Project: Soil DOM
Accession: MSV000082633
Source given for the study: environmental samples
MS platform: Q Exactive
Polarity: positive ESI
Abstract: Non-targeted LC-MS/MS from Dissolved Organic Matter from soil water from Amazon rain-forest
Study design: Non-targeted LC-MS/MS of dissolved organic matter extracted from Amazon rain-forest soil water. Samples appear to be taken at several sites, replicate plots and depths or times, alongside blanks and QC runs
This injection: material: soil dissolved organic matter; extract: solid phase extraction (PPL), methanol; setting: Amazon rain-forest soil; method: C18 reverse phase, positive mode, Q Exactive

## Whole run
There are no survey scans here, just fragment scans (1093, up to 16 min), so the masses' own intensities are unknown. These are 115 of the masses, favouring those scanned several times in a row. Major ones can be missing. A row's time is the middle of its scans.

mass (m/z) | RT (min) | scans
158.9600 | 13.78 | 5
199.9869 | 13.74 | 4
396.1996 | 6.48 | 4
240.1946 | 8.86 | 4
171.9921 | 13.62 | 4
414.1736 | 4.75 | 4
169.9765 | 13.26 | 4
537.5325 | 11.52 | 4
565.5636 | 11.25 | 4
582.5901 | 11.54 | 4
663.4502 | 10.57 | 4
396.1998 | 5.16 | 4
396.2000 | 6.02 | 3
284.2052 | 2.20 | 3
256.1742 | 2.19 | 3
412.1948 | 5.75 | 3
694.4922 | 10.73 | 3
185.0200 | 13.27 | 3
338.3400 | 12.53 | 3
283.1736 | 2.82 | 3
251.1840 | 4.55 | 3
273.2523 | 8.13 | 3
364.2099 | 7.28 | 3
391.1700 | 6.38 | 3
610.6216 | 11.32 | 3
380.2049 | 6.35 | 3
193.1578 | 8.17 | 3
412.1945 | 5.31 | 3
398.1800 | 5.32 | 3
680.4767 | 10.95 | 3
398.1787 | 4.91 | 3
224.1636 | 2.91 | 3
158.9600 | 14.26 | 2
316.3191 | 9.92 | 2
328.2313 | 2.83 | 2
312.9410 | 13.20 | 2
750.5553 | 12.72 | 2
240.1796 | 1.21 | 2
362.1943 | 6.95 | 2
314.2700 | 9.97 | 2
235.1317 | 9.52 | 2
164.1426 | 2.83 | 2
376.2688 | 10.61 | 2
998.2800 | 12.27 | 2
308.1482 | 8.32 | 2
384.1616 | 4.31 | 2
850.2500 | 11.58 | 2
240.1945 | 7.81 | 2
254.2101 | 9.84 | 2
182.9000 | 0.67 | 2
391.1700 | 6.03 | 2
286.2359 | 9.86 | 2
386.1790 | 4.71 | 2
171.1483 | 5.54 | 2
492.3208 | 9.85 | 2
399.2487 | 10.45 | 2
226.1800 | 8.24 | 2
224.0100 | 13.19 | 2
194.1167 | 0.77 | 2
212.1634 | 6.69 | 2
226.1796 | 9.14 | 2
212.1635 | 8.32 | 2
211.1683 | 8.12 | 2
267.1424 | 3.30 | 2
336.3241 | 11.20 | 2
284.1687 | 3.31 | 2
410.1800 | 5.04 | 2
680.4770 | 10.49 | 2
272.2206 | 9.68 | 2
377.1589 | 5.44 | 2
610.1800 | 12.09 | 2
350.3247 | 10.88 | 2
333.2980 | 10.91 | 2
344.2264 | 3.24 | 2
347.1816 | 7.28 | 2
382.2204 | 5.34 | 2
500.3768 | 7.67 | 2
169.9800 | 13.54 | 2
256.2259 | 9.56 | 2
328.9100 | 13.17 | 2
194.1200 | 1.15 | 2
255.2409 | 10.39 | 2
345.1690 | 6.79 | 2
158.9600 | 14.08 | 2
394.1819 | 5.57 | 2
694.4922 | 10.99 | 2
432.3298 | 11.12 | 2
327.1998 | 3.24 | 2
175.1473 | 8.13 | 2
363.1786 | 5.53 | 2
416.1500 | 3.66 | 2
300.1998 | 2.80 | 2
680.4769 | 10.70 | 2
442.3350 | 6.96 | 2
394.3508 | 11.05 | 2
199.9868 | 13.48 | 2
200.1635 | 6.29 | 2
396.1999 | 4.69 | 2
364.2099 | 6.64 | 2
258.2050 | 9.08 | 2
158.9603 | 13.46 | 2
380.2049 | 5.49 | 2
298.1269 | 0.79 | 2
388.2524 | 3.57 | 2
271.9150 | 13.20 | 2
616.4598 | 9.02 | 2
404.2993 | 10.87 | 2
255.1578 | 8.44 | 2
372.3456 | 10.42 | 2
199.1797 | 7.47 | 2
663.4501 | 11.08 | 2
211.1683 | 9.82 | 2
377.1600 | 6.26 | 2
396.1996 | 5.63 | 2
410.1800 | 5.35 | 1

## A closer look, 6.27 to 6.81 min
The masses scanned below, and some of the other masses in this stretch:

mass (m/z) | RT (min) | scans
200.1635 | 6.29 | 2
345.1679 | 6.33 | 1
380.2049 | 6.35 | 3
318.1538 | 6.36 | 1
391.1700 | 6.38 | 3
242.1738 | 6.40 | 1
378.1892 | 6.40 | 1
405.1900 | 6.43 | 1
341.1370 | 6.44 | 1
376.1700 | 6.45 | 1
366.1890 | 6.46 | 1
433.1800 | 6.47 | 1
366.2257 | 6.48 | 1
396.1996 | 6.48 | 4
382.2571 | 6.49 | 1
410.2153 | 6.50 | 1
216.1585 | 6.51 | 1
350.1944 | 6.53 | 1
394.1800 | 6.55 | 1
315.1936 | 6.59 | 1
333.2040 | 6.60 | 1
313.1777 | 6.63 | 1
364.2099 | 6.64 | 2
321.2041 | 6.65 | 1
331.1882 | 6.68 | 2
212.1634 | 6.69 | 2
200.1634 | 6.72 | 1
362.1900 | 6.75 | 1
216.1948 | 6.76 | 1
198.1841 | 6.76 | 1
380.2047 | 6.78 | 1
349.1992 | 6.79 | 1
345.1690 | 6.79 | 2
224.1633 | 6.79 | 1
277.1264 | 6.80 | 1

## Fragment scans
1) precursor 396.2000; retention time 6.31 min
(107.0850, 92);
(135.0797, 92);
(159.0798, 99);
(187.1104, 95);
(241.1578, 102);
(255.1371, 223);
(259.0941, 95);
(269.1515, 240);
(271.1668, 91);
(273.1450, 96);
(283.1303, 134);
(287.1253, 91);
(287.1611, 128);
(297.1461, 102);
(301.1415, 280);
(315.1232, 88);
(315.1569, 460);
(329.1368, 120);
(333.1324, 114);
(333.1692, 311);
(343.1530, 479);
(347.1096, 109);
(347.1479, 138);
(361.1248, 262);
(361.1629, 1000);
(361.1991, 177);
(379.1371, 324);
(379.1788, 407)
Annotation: C20H30NO7+; most likely C20H26O7 as [M+NH4]+. No structure assigned. Estimated probability 0.95.
Annotated peaks: 107.0850 C8H11+; 135.0797 C9H11O+; 159.0798 C11H11O+; 187.1104 C13H15O+; 241.1578 C17H21O+ loss of C3H9NO6; 255.1371 C17H19O2+; 269.1515 C18H21O2+; 287.1253 C17H19O4+; 297.1461 C19H21O3+; 301.1415 C18H21O4+; 315.1569 C19H23O4+; 329.1368 C19H21O5+; 333.1324 C18H21O6+; 333.1692 C19H25O5+ loss of CH5NO2; 343.1530 C20H23O5+ loss of 2 H2O + NH3; 347.1479 C19H23O6+; 361.1629 C20H25O6+ loss of H2O + NH3

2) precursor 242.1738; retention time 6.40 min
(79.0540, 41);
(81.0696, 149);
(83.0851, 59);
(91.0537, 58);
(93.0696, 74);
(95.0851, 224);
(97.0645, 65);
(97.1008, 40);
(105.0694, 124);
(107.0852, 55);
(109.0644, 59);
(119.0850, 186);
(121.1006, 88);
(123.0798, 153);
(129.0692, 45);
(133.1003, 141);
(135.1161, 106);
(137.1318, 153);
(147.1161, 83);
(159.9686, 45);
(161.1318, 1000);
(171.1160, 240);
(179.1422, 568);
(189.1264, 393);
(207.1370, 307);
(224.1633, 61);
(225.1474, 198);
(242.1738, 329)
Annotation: Ion formula C13H24NO3+; adduct and structure open. Estimated probability 0.99.
Annotated peaks: 79.0540 C6H7+ loss of C7H17NO3; 81.0696 C6H9+ loss of C7H15NO3; 83.0851 C6H11+ loss of C7H13NO3; 91.0537 C7H7+; 93.0696 C7H9+ loss of C6H15NO3; 95.0851 C7H11+ loss of C6H13NO3; 97.0645 C6H9O+ loss of C7H15NO2; 105.0694 C8H9+; 107.0852 C8H11+ loss of C5H13NO3; 109.0644 C7H9O+ loss of C6H15NO2; 119.0850 C9H11+; 121.1006 C9H13+ loss of C4H11NO3; 123.0798 C8H11O+ loss of C5H13NO2; 129.0692 C10H9+; 133.1003 C10H13+; 135.1161 C10H15+ loss of C3H9NO3; 137.1318 C10H17+ loss of C3H7NO3; 147.1161 C11H15+; 161.1318 C12H17+; 171.1160 C13H15+; 179.1422 C12H19O+ loss of CH5NO2; 189.1264 C13H17O+ loss of 2 H2O + NH3; 207.1370 C13H19O2+ loss of H2O + NH3; 224.1633 C13H22NO2+ loss of H2O; 225.1474 C13H21O3+ loss of NH3; 242.1738 C13H24NO3+ (precursor)

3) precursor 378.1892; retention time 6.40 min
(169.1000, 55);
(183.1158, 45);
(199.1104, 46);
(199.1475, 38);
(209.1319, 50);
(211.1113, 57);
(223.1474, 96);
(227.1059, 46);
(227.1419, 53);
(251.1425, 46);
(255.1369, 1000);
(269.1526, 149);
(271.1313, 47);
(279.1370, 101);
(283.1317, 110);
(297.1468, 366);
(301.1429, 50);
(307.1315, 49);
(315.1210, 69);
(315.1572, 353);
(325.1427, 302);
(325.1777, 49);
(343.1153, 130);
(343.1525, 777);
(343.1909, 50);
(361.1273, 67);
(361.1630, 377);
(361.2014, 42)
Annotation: C20H28NO6+; most likely C20H24O6 as [M+NH4]+. No structure assigned. Estimated probability 0.92.
Annotated peaks: 169.1000 C13H13+; 183.1158 C14H15+ loss of C6H13NO6; 199.1104 C14H15O+ loss of C6H13NO5; 209.1319 C16H17+ loss of C4H11NO6; 211.1113 C15H15O+ loss of C5H13NO5; 223.1474 C17H19+ loss of C3H9NO6; 227.1059 C15H15O2+ loss of C5H13NO4; 227.1419 C16H19O+ loss of C4H9NO5; 251.1425 C18H19O+; 255.1369 C17H19O2+ loss of C3H9NO4; 269.1526 C18H21O2+ loss of C2H7NO4; 271.1313 C17H19O3+ loss of C3H9NO3; 279.1370 C19H19O2+; 283.1317 C18H19O3+; 297.1468 C19H21O3+; 301.1429 C18H21O4+ loss of C2H7NO2; 307.1315 C20H19O3+; 315.1210 C18H19O5+; 315.1572 C19H23O4+ loss of CH5NO2; 325.1427 C20H21O4+ loss of 2 H2O + NH3; 343.1525 C20H23O5+ loss of H2O + NH3; 361.1630 C20H25O6+ loss of NH3

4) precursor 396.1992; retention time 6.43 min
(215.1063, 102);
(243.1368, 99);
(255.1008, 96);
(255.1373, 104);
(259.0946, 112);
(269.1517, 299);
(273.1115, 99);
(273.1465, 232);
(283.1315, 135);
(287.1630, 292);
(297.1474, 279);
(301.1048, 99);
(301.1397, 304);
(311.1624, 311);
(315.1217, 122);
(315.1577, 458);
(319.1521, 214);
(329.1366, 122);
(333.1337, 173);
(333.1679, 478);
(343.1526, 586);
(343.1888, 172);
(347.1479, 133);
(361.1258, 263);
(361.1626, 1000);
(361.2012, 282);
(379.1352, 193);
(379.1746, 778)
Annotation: C20H30NO7+; most likely C20H26O7 as [M+NH4]+. No structure assigned. Estimated probability 0.96.
Annotated peaks: 215.1063 C14H15O2+ loss of C6H15NO5; 243.1368 C16H19O2+ loss of C4H11NO5; 255.1373 C17H19O2+; 269.1517 C18H21O2+; 273.1465 C17H21O3+ loss of C3H9NO4; 283.1315 C18H19O3+; 287.1630 C18H23O3+ loss of C2H7NO4; 297.1474 C19H21O3+; 301.1048 C17H17O5+; 315.1217 C18H19O5+; 315.1577 C19H23O4+; 319.1521 C18H23O5+ loss of C2H7NO2; 329.1366 C19H21O5+; 333.1679 C19H25O5+ loss of CH5NO2; 343.1526 C20H23O5+ loss of 2 H2O + NH3; 347.1479 C19H23O6+; 361.1626 C20H25O6+ loss of H2O + NH3; 379.1746 C20H27O7+ loss of NH3

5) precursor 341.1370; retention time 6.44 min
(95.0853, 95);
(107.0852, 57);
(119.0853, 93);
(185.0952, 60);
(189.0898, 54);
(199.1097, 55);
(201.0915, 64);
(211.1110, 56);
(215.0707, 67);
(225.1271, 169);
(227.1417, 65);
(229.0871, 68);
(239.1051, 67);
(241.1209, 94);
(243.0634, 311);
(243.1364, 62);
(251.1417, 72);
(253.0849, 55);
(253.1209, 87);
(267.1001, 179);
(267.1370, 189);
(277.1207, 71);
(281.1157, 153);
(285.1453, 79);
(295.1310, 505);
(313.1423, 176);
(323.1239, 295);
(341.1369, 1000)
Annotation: Ion formula C20H21O5+; adduct and structure open. Estimated probability 0.99.
Annotated peaks: 95.0853 C7H11+; 107.0852 C8H11+; 119.0853 C9H11+; 185.0952 C13H13O+ loss of C7H8O4; 189.0898 C12H13O2+ loss of C8H8O3; 211.1110 C15H15O+ loss of C5H6O4; 225.1271 C16H17O+ loss of C4H4O4; 227.1417 C16H19O+ loss of C4H2O4; 239.1051 C16H15O2+ loss of C4H6O3; 241.1209 C16H17O2+ loss of C4H4O3; 243.0634 C14H11O4+ loss of C6H10O; 243.1364 C16H19O2+ loss of C4H2O3; 251.1417 C18H19O+ loss of C2H2O4; 253.0849 C16H13O3+ loss of C4H8O2; 253.1209 C17H17O2+ loss of C3H4O3; 267.1001 C17H15O3+ loss of C3H6O2; 267.1370 C18H19O2+ loss of C2H2O3; 277.1207 C19H17O2+ loss of CH2O2 + H2O; 281.1157 C18H17O3+ loss of C2H4O2; 295.1310 C19H19O3+ loss of CH2O2; 313.1423 C19H21O4+ loss of CO; 341.1369 C20H21O5+ (precursor)

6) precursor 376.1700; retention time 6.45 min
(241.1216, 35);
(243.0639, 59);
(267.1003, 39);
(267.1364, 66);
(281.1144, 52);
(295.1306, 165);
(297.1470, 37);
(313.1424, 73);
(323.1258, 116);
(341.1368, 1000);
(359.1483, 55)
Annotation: Tentative composition C21H24F2NO3+.

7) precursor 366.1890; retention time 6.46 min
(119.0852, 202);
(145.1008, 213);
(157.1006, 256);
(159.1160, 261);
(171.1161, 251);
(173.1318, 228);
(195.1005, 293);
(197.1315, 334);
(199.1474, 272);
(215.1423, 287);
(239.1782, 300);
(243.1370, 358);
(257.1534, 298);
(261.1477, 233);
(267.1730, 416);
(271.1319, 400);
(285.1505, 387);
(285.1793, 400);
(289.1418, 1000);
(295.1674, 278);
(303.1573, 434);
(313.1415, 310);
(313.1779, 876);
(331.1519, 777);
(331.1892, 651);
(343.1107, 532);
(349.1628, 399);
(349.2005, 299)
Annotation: Ion formula C19H28NO6+; adduct and structure open. Estimated probability 0.96.
Annotated peaks: 119.0852 C9H11+; 145.1008 C11H13+; 157.1006 C12H13+; 159.1160 C12H15+; 171.1161 C13H15+ loss of C6H13NO6; 173.1318 C13H17+ loss of C6H11NO6; 195.1005 C11H15O3+ loss of C8H13NO3; 197.1315 C15H17+ loss of C4H11NO6; 199.1474 C15H19+ loss of C4H9NO6; 215.1423 C15H19O+ loss of C4H9NO5; 239.1782 C18H23+ loss of CH5NO6; 243.1370 C16H19O2+ loss of C3H9NO4; 257.1534 C17H21O2+ loss of C2H7NO4; 261.1477 C16H21O3+ loss of C3H7NO3; 271.1319 C17H19O3+; 289.1418 C17H21O4+ loss of C2H7NO2; 303.1573 C18H23O4+ loss of CH5NO2; 313.1415 C19H21O4+ loss of 2 H2O + NH3; 331.1519 C19H23O5+ loss of H2O + NH3; 349.1628 C19H25O6+ loss of NH3

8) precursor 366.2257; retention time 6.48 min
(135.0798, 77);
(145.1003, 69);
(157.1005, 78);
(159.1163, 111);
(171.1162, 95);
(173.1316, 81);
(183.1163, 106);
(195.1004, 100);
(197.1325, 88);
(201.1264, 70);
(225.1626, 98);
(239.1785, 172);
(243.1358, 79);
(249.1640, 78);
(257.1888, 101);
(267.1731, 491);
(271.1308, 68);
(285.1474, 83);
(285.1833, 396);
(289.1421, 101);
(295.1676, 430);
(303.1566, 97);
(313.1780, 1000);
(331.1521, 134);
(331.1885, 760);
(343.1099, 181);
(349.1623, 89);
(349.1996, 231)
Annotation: C20H32NO5+; most likely C20H28O5 as [M+NH4]+. No structure assigned. Estimated probability 0.94.
Annotated peaks: 135.0798 C9H11O+; 145.1003 C11H13+; 157.1005 C12H13+; 159.1163 C12H15+; 171.1162 C13H15+ loss of C7H17NO5; 173.1316 C13H17+ loss of C7H15NO5; 183.1163 C14H15+; 195.1004 C11H15O3+ loss of C9H17NO2; 197.1325 C15H17+; 201.1264 C14H17O+ loss of C6H15NO4; 225.1626 C17H21+; 239.1785 C18H23+; 257.1888 C18H25O+ loss of C2H7NO4; 267.1731 C19H23O+; 271.1308 C17H19O3+; 285.1474 C18H21O3+; 285.1833 C19H25O2+; 289.1421 C17H21O4+; 295.1676 C20H23O2+; 303.1566 C18H23O4+; 313.1780 C20H25O3+ loss of 2 H2O + NH3; 331.1885 C20H27O4+ loss of H2O + NH3; 349.1996 C20H29O5+ loss of NH3

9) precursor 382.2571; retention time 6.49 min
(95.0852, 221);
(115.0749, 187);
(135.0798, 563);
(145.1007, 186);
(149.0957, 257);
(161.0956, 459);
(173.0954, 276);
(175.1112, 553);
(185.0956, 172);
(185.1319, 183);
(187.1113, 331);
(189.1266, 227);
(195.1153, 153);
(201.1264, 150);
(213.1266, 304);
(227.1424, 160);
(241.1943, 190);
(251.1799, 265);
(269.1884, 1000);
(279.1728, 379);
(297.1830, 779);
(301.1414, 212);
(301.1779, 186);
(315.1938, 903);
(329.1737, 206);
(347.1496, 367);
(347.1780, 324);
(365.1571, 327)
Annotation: C21H36NO5+; most likely C21H32O5 as [M+NH4]+. No structure assigned. Estimated probability 0.77.
Annotated peaks: 95.0852 C7H11+; 115.0749 C6H11O2+; 135.0798 C9H11O+; 145.1007 C11H13+; 149.0957 C10H13O+; 161.0956 C11H13O+; 173.0954 C12H13O+; 175.1112 C12H15O+; 185.0956 C13H13O+; 185.1319 C14H17+; 187.1113 C13H15O+; 189.1266 C13H17O+ loss of C8H19NO4; 195.1153 C15H15+; 201.1264 C14H17O+; 241.1943 C18H25+; 269.1884 C19H25O+; 279.1728 C20H23O+; 297.1830 C20H25O2+; 301.1779 C19H25O3+; 315.1938 C20H27O3+

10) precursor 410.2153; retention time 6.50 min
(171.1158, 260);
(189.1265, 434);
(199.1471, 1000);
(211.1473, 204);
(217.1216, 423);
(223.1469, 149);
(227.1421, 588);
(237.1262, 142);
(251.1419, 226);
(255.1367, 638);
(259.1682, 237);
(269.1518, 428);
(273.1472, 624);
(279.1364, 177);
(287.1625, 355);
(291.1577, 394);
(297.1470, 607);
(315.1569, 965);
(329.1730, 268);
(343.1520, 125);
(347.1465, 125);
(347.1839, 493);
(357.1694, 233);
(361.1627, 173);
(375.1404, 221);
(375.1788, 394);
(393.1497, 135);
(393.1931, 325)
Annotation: C21H32NO7+; most likely C21H28O7 as [M+NH4]+. No structure assigned. Estimated probability 0.98.
Annotated peaks: 171.1158 C13H15+; 189.1265 C13H17O+; 199.1471 C15H19+; 211.1473 C16H19+ loss of C5H13NO7; 217.1216 C14H17O2+ loss of C7H15NO5; 223.1469 C17H19+; 227.1421 C16H19O+ loss of C5H13NO6; 251.1419 C18H19O+; 259.1682 C17H23O2+ loss of C4H9NO5; 269.1518 C18H21O2+; 273.1472 C17H21O3+ loss of C4H11NO4; 279.1364 C19H19O2+; 287.1625 C18H23O3+ loss of C3H9NO4; 291.1577 C17H23O4+ loss of C4H9NO3; 297.1470 C19H21O3+; 315.1569 C19H23O4+; 329.1730 C20H25O4+; 343.1520 C20H23O5+; 347.1465 C19H23O6+; 347.1839 C20H27O5+ loss of CH5NO2; 357.1694 C21H25O5+ loss of 2 H2O + NH3; 361.1627 C20H25O6+; 375.1788 C21H27O6+ loss of H2O + NH3

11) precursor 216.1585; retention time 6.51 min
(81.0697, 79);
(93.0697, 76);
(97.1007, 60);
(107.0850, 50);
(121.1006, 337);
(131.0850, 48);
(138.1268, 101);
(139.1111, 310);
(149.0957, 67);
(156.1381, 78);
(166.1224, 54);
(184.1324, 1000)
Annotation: C11H22NO3+; most likely C11H21NO3 as [M+H]+. No structure assigned. Estimated probability 1.00. Likely class: Fatty Acyls.
Annotated peaks: 81.0697 C6H9+ loss of C5H13NO3; 93.0697 C7H9+; 97.1007 C7H13+ loss of C4H9NO3; 107.0850 C8H11+; 121.1006 C9H13+; 131.0850 C10H11+; 138.1268 C9H16N+ loss of C2H6O3; 139.1111 C9H15O+ loss of C2H7NO2; 149.0957 C10H13O+; 156.1381 C9H18NO+ loss of C2H4O2; 166.1224 C10H16NO+; 184.1324 C10H18NO2+ loss of CH4O

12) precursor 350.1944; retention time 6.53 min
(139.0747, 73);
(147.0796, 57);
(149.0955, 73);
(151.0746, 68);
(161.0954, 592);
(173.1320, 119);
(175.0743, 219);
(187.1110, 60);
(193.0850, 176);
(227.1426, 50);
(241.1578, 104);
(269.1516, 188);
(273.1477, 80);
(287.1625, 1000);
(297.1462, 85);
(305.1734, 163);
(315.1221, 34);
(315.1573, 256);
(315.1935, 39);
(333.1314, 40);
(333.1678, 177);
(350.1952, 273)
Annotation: C19H28NO5+; most likely C19H24O5 as [M+NH4]+. No structure assigned. Estimated probability 0.98.
Annotated peaks: 139.0747 C8H11O2+; 147.0796 C10H11O+; 149.0955 C10H13O+; 151.0746 C9H11O2+ loss of C10H17NO3; 161.0954 C11H13O+ loss of C8H15NO4; 173.1320 C13H17+ loss of C6H11NO5; 175.0743 C11H11O2+ loss of C8H17NO3; 187.1110 C13H15O+ loss of C6H13NO4; 193.0850 C11H13O3+ loss of C8H15NO2; 227.1426 C16H19O+ loss of C3H9NO4; 241.1578 C17H21O+ loss of C2H7NO4; 269.1516 C18H21O2+; 273.1477 C17H21O3+ loss of C2H7NO2; 287.1625 C18H23O3+ loss of CH5NO2; 297.1462 C19H21O3+ loss of 2 H2O + NH3; 305.1734 C18H25O4+ loss of CH3NO; 315.1573 C19H23O4+ loss of H2O + NH3; 333.1678 C19H25O5+ loss of NH3; 350.1952 C19H28NO5+ (precursor)

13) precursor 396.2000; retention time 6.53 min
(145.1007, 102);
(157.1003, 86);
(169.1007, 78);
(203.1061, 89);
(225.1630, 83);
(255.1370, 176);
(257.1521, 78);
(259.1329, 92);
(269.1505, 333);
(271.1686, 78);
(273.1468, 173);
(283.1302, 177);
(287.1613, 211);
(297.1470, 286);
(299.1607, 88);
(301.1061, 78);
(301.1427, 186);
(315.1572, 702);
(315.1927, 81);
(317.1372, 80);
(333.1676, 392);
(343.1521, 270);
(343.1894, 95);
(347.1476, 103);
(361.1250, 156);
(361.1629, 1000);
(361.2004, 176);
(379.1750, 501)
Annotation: C20H30NO7+; most likely C20H26O7 as [M+NH4]+. No structure assigned. Estimated probability 0.95.
Annotated peaks: 145.1007 C11H13+; 157.1003 C12H13+; 169.1007 C13H13+; 203.1061 C13H15O2+ loss of C7H15NO5; 225.1630 C17H21+ loss of C3H9NO7; 255.1370 C17H19O2+; 257.1521 C17H21O2+ loss of C3H9NO5; 271.1686 C18H23O2+ loss of C2H7NO5; 273.1468 C17H21O3+ loss of C3H9NO4; 297.1470 C19H21O3+; 301.1061 C17H17O5+; 301.1427 C18H21O4+; 315.1572 C19H23O4+; 317.1372 C18H21O5+; 333.1676 C19H25O5+ loss of CH5NO2; 343.1521 C20H23O5+ loss of 2 H2O + NH3; 347.1476 C19H23O6+; 361.1629 C20H25O6+ loss of H2O + NH3; 379.1750 C20H27O7+ loss of NH3

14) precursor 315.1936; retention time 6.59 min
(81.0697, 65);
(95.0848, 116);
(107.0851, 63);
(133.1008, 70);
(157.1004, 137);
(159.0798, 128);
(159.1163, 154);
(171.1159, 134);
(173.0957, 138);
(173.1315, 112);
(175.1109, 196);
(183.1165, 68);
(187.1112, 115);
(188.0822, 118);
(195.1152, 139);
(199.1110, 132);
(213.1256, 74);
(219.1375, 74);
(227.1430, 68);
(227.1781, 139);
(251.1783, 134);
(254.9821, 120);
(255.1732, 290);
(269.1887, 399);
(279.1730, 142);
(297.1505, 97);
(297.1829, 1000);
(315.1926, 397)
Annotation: Ion formula C20H27O3+; adduct and structure open. Estimated probability 1.00.
Annotated peaks: 81.0697 C6H9+; 95.0848 C7H11+; 107.0851 C8H11+; 133.1008 C10H13+ loss of C10H14O3; 157.1004 C12H13+ loss of C8H14O3; 159.0798 C11H11O+ loss of C9H16O2; 159.1163 C12H15+ loss of C8H12O3; 171.1159 C13H15+ loss of C7H12O3; 173.0957 C12H13O+ loss of C8H14O2; 173.1315 C13H17+ loss of C7H10O3; 175.1109 C12H15O+ loss of C8H12O2; 183.1165 C14H15+ loss of C6H12O3; 187.1112 C13H15O+ loss of C7H12O2; 188.0822 C12H12O2+•; 195.1152 C15H15+ loss of C5H12O3; 199.1110 C14H15O+ loss of C6H12O2; 213.1256 C15H17O+ loss of C5H10O2; 219.1375 C14H19O2+ loss of C6H8O; 227.1430 C16H19O+ loss of C4H8O2; 227.1781 C17H23+ loss of C3H4O3; 251.1783 C19H23+ loss of CH2O2 + H2O; 255.1732 C18H23O+ loss of C2H4O2; 269.1887 C19H25O+ loss of CH2O2; 279.1730 C20H23O+ loss of 2 H2O; 297.1829 C20H25O2+ loss of H2O; 315.1926 C20H27O3+ (precursor)

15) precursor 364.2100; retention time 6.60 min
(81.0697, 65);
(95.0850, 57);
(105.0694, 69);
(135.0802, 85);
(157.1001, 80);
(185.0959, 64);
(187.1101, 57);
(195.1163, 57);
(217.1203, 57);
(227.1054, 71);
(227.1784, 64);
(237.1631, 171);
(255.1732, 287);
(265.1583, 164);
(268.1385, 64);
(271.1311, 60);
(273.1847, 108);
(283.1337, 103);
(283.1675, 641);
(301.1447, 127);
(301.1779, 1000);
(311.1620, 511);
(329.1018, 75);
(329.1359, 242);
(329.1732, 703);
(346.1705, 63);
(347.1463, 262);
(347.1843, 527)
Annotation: C20H30NO5+; most likely C20H26O5 as [M+NH4]+. No structure assigned. Estimated probability 0.92.
Annotated peaks: 81.0697 C6H9+; 95.0850 C7H11+; 105.0694 C8H9+; 135.0802 C9H11O+; 157.1001 C12H13+; 185.0959 C13H13O+ loss of C7H17NO4; 187.1101 C13H15O+ loss of C7H15NO4; 195.1163 C15H15+; 227.1784 C17H23+ loss of C3H7NO5; 237.1631 C18H21+; 255.1732 C18H23O+ loss of C2H7NO4; 265.1583 C19H21O+; 271.1311 C17H19O3+; 273.1847 C18H25O2+ loss of C2H5NO3; 283.1675 C19H23O2+; 301.1779 C19H25O3+ loss of CH5NO2; 311.1620 C20H23O3+ loss of 2 H2O + NH3; 329.1732 C20H25O4+ loss of H2O + NH3; 347.1843 C20H27O5+ loss of NH3

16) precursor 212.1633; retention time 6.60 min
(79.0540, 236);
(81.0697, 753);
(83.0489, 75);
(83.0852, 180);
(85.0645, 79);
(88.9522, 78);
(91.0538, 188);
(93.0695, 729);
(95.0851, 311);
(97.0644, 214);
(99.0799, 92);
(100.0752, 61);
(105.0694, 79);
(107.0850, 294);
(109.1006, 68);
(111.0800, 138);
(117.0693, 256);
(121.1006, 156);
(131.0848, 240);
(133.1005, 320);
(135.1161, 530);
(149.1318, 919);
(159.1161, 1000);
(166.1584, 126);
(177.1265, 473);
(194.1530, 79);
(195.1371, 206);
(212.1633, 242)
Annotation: Ion formula C12H22NO2+; adduct and structure open. Estimated probability 1.00.
Annotated peaks: 79.0540 C6H7+ loss of C6H15NO2; 81.0697 C6H9+ loss of C6H13NO2; 83.0489 C5H7O+ loss of C7H15NO; 83.0852 C6H11+ loss of C6H11NO2; 85.0645 C5H9O+ loss of C7H13NO; 91.0538 C7H7+; 93.0695 C7H9+ loss of C5H13NO2; 95.0851 C7H11+ loss of C5H11NO2; 97.0644 C6H9O+ loss of C6H13NO; 99.0799 C6H11O+ loss of C6H11NO; 100.0752 C5H10NO+ loss of C7H12O; 105.0694 C8H9+; 107.0850 C8H11+ loss of C4H11NO2; 109.1006 C8H13+ loss of C4H9NO2; 111.0800 C7H11O+ loss of C5H11NO; 117.0693 C9H9+; 121.1006 C9H13+ loss of C3H9NO2; 131.0848 C10H11+; 133.1005 C10H13+; 135.1161 C10H15+ loss of C2H7NO2; 149.1318 C11H17+ loss of CH5NO2; 159.1161 C12H15+ loss of 2 H2O + NH3; 166.1584 C11H20N+ loss of CH2O2; 177.1265 C12H17O+ loss of H2O + NH3; 194.1530 C12H20NO+ loss of H2O; 195.1371 C12H19O2+ loss of NH3; 212.1633 C12H22NO2+ (precursor)

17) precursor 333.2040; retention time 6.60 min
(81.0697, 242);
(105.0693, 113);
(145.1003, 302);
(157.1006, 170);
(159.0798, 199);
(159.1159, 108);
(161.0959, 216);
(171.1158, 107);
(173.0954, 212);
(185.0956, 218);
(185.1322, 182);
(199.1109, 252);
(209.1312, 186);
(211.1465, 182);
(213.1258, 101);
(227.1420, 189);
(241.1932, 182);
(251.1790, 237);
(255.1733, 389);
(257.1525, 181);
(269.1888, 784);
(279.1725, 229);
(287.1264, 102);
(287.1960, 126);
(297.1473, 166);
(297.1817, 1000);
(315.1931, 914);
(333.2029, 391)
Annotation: C20H29O4+; most likely C20H28O4 as [M+H]+. No structure assigned. Estimated probability 0.84.
Annotated peaks: 81.0697 C6H9+; 105.0693 C8H9+; 145.1003 C11H13+ loss of C9H16O4; 157.1006 C12H13+ loss of C8H16O4; 159.0798 C11H11O+ loss of C9H18O3; 159.1159 C12H15+ loss of C8H14O4; 161.0959 C11H13O+ loss of C9H16O3; 171.1158 C13H15+ loss of C7H14O4; 173.0954 C12H13O+ loss of C8H16O3; 185.0956 C13H13O+ loss of C7H16O3; 185.1322 C14H17+ loss of C6H12O4; 199.1109 C14H15O+ loss of C6H14O3; 211.1465 C16H19+ loss of C4H10O4; 213.1258 C15H17O+ loss of C5H12O3; 227.1420 C16H19O+ loss of C4H10O3; 241.1932 C18H25+ loss of C2H4O4; 251.1790 C19H23+; 255.1733 C18H23O+ loss of C2H6O3; 257.1525 C17H21O2+ loss of C3H8O2; 269.1888 C19H25O+ loss of CH2O2 + H2O; 279.1725 C20H23O+ loss of 3 H2O; 315.1931 C20H27O3+ loss of H2O; 333.2029 C20H29O4+ (precursor)

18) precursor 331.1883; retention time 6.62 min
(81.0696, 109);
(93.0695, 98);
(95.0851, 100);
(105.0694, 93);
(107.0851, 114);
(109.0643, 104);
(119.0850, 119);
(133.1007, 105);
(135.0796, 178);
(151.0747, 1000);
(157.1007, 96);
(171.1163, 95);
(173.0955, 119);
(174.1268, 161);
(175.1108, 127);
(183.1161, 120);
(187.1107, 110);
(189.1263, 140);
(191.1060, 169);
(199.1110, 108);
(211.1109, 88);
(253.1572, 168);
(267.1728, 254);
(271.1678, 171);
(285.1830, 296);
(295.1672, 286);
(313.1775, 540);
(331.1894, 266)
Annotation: Ion formula C20H27O4+; adduct and structure open. Estimated probability 1.00.
Annotated peaks: 81.0696 C6H9+; 93.0695 C7H9+; 95.0851 C7H11+; 105.0694 C8H9+; 107.0851 C8H11+; 109.0643 C7H9O+; 119.0850 C9H11+; 133.1007 C10H13+ loss of C10H14O4; 135.0796 C9H11O+ loss of C11H16O3; 151.0747 C9H11O2+ loss of C11H16O2; 157.1007 C12H13+ loss of C8H14O4; 171.1163 C13H15+ loss of C7H12O4; 173.0955 C12H13O+ loss of C8H14O3; 175.1108 C12H15O+ loss of C8H12O3; 183.1161 C14H15+ loss of C6H12O4; 187.1107 C13H15O+ loss of C7H12O3; 189.1263 C13H17O+ loss of C7H10O3; 191.1060 C12H15O2+ loss of C8H12O2; 199.1110 C14H15O+ loss of C6H12O3; 211.1109 C15H15O+ loss of C5H12O3; 253.1572 C18H21O+ loss of C2H6O3; 267.1728 C19H23O+ loss of CH2O2 + H2O; 271.1678 C18H23O2+ loss of C2H4O2; 285.1830 C19H25O2+ loss of CH2O2; 295.1672 C20H23O2+ loss of 2 H2O; 313.1775 C20H25O3+ loss of H2O; 331.1894 C20H27O4+ (precursor)

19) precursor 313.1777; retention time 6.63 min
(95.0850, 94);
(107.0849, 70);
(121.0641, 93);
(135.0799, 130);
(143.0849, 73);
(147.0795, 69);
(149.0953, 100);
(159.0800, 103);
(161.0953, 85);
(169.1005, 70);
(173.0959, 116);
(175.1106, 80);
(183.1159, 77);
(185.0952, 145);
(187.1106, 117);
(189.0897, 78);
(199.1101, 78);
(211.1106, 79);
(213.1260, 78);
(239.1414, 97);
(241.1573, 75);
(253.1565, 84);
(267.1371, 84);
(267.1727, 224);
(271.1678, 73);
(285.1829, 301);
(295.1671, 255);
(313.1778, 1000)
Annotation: Ion formula C20H25O3+; adduct and structure open. Estimated probability 0.99.
Annotated peaks: 95.0850 C7H11+; 107.0849 C8H11+; 121.0641 C8H9O+ loss of C12H16O2; 135.0799 C9H11O+ loss of C11H14O2; 143.0849 C11H11+ loss of C9H14O3; 147.0795 C10H11O+ loss of C10H14O2; 149.0953 C10H13O+ loss of C10H12O2; 159.0800 C11H11O+ loss of C9H14O2; 161.0953 C11H13O+ loss of C9H12O2; 169.1005 C13H13+ loss of C7H12O3; 173.0959 C12H13O+ loss of C8H12O2; 175.1106 C12H15O+ loss of C8H10O2; 183.1159 C14H15+ loss of C6H10O3; 185.0952 C13H13O+ loss of C7H12O2; 187.1106 C13H15O+ loss of C7H10O2; 189.0897 C12H13O2+ loss of C8H12O; 199.1101 C14H15O+ loss of C6H10O2; 211.1106 C15H15O+ loss of C5H10O2; 213.1260 C15H17O+ loss of C5H8O2; 239.1414 C17H19O+ loss of C3H6O2; 241.1573 C17H21O+ loss of C3H4O2; 267.1371 C18H19O2+ loss of C2H6O; 267.1727 C19H23O+ loss of CH2O2; 271.1678 C18H23O2+ loss of C2H2O; 285.1829 C19H25O2+ loss of CO; 295.1671 C20H23O2+ loss of H2O; 313.1778 C20H25O3+ (precursor)

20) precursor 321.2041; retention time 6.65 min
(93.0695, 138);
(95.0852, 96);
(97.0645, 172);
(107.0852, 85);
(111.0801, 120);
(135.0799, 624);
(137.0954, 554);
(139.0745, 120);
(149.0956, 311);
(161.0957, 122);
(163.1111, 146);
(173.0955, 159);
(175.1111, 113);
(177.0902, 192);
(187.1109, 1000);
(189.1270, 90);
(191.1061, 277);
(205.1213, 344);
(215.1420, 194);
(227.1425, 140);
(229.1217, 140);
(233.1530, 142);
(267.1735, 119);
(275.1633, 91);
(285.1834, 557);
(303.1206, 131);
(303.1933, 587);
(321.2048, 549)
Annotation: Ion formula C19H29O4+; adduct and structure open. Estimated probability 0.98.
Annotated peaks: 93.0695 C7H9+; 95.0852 C7H11+; 97.0645 C6H9O+; 107.0852 C8H11+; 111.0801 C7H11O+; 135.0799 C9H11O+ loss of C10H18O3; 137.0954 C9H13O+ loss of C10H16O3; 139.0745 C8H11O2+ loss of C11H18O2; 149.0956 C10H13O+ loss of C9H16O3; 161.0957 C11H13O+ loss of C8H16O3; 163.1111 C11H15O+ loss of C8H14O3; 173.0955 C12H13O+ loss of C7H16O3; 175.1111 C12H15O+ loss of C7H14O3; 177.0902 C11H13O2+ loss of C8H16O2; 187.1109 C13H15O+ loss of C6H14O3; 189.1270 C13H17O+ loss of C6H12O3; 191.1061 C12H15O2+ loss of C7H14O2; 205.1213 C13H17O2+ loss of C6H12O2; 215.1420 C15H19O+ loss of C4H10O3; 227.1425 C16H19O+; 233.1530 C15H21O2+ loss of C4H8O2; 267.1735 C19H23O+ loss of 3 H2O; 275.1633 C17H23O3+ loss of C2H6O; 285.1834 C19H25O2+ loss of 2 H2O; 303.1933 C19H27O3+ loss of H2O; 321.2048 C19H29O4+ (precursor)

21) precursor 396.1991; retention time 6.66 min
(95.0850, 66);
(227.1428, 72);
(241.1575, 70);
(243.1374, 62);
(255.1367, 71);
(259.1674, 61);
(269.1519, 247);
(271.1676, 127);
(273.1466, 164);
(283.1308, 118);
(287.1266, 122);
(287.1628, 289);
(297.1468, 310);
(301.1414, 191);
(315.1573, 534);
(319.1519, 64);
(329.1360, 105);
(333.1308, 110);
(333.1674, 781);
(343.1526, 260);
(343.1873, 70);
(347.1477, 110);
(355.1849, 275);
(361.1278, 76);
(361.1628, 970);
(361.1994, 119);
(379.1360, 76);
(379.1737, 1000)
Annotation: C20H30NO7+; most likely C20H26O7 as [M+NH4]+. No structure assigned. Estimated probability 0.96.
Annotated peaks: 95.0850 C7H11+; 227.1428 C16H19O+ loss of C4H11NO6; 241.1575 C17H21O+ loss of C3H9NO6; 243.1374 C16H19O2+ loss of C4H11NO5; 255.1367 C17H19O2+; 259.1674 C17H23O2+ loss of C3H7NO5; 269.1519 C18H21O2+; 271.1676 C18H23O2+ loss of C2H7NO5; 273.1466 C17H21O3+ loss of C3H9NO4; 283.1308 C18H19O3+; 287.1266 C17H19O4+; 287.1628 C18H23O3+ loss of C2H7NO4; 297.1468 C19H21O3+; 301.1414 C18H21O4+; 315.1573 C19H23O4+; 319.1519 C18H23O5+ loss of C2H7NO2; 329.1360 C19H21O5+; 333.1308 C18H21O6+; 333.1674 C19H25O5+ loss of CH5NO2; 343.1526 C20H23O5+ loss of 2 H2O + NH3; 347.1477 C19H23O6+; 361.1628 C20H25O6+ loss of H2O + NH3; 379.1737 C20H27O7+ loss of NH3

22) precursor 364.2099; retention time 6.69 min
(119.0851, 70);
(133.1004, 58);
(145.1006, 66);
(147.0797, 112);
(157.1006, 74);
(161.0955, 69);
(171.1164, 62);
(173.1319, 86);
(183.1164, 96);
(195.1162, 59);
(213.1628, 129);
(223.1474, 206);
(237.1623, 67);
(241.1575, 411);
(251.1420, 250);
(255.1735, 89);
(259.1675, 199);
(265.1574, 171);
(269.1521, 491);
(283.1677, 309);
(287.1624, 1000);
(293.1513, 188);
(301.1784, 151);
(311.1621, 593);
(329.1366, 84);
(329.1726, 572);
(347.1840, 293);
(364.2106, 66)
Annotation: C20H30NO5+; most likely C20H26O5 as [M+NH4]+. No structure assigned. Estimated probability 0.99.
Annotated peaks: 119.0851 C9H11+; 133.1004 C10H13+; 145.1006 C11H13+; 147.0797 C10H11O+; 157.1006 C12H13+; 161.0955 C11H13O+; 171.1164 C13H15+ loss of C7H15NO5; 173.1319 C13H17+ loss of C7H13NO5; 183.1164 C14H15+ loss of C6H15NO5; 195.1162 C15H15+; 213.1628 C16H21+ loss of C4H9NO5; 223.1474 C17H19+; 237.1623 C18H21+; 241.1575 C17H21O+ loss of C3H9NO4; 251.1420 C18H19O+; 255.1735 C18H23O+ loss of C2H7NO4; 259.1675 C17H23O2+ loss of C3H7NO3; 265.1574 C19H21O+; 269.1521 C18H21O2+; 283.1677 C19H23O2+; 287.1624 C18H23O3+ loss of C2H7NO2; 293.1513 C20H21O2+; 301.1784 C19H25O3+ loss of CH5NO2; 311.1621 C20H23O3+ loss of 2 H2O + NH3; 329.1726 C20H25O4+ loss of H2O + NH3; 347.1840 C20H27O5+ loss of NH3; 364.2106 C20H30NO5+ (precursor)

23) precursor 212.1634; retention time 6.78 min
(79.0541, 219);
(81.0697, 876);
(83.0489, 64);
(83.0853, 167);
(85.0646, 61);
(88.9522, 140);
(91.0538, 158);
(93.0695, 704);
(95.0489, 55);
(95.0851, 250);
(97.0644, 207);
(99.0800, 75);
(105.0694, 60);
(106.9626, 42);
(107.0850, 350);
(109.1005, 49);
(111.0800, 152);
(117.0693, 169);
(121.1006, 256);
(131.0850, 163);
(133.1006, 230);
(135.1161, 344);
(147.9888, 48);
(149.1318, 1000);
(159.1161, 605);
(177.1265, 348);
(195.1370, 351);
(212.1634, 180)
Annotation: Ion formula C12H22NO2+; adduct and structure open. Estimated probability 1.00.
Annotated peaks: 79.0541 C6H7+ loss of C6H15NO2; 81.0697 C6H9+ loss of C6H13NO2; 83.0489 C5H7O+ loss of C7H15NO; 83.0853 C6H11+ loss of C6H11NO2; 85.0646 C5H9O+ loss of C7H13NO; 91.0538 C7H7+; 93.0695 C7H9+ loss of C5H13NO2; 95.0489 C6H7O+ loss of C6H15NO; 95.0851 C7H11+ loss of C5H11NO2; 97.0644 C6H9O+ loss of C6H13NO; 99.0800 C6H11O+ loss of C6H11NO; 105.0694 C8H9+; 107.0850 C8H11+ loss of C4H11NO2; 109.1005 C8H13+ loss of C4H9NO2; 111.0800 C7H11O+ loss of C5H11NO; 117.0693 C9H9+; 121.1006 C9H13+ loss of C3H9NO2; 131.0850 C10H11+; 133.1006 C10H13+; 135.1161 C10H15+ loss of C2H7NO2; 149.1318 C11H17+ loss of CH5NO2; 159.1161 C12H15+ loss of 2 H2O + NH3; 177.1265 C12H17O+ loss of H2O + NH3; 195.1370 C12H19O2+ loss of NH3; 212.1634 C12H22NO2+ (precursor)

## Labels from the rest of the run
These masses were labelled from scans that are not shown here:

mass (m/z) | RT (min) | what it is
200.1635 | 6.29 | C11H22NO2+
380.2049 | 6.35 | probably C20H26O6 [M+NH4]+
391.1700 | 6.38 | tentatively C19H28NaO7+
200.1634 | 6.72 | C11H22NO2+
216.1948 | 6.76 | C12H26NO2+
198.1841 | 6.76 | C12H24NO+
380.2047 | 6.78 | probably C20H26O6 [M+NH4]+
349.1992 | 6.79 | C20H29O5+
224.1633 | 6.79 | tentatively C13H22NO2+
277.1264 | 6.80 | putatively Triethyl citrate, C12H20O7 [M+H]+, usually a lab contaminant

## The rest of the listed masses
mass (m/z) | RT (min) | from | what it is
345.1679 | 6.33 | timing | probably [M+H-H2O]+ of the molecule that gives 380.2049 (C20H26O6)
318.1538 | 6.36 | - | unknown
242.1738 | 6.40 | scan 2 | C13H24NO3+
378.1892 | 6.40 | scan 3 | probably C20H24O6 [M+NH4]+
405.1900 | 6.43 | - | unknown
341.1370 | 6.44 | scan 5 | C20H21O5+
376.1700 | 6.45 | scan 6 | tentatively C21H24F2NO3+
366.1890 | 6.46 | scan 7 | C19H28NO6+
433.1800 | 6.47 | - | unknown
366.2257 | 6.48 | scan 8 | probably C20H28O5 [M+NH4]+
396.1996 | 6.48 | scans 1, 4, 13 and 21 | probably C20H26O7 [M+NH4]+
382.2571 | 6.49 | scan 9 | probably C21H32O5 [M+NH4]+
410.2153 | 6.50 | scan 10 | probably C21H28O7 [M+NH4]+
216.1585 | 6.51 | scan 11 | probably C11H21NO3 [M+H]+
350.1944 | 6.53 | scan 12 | probably C19H24O5 [M+NH4]+
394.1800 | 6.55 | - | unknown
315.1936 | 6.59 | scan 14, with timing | probably [M+H-H2O]+ of the molecule that gives 333.2040 (C20H28O4)
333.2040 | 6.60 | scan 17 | probably C20H28O4 [M+H]+
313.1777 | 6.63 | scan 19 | C20H25O3+
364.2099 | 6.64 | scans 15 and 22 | probably C20H26O5 [M+NH4]+
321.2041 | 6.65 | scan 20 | C19H29O4+
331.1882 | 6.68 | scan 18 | C20H27O4+
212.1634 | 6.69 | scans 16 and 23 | C12H22NO2+
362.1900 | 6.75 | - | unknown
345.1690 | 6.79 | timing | probably [M+H-H2O]+ of the molecule that gives 380.2047 (C20H26O6)

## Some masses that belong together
- At 6.35 min, 2 masses probably come from one molecule, C20H26O6: 380.2049 [M+NH4]+ and 345.1679 [M+H-H2O]+.
- At 6.60 min, 2 masses probably come from one molecule, C20H28O4: 333.2040 [M+H]+ and 315.1936 [M+H-H2O]+.
- At 6.78 min, 2 masses probably come from one molecule, C20H26O6: 380.2047 [M+NH4]+ and 345.1690 [M+H-H2O]+.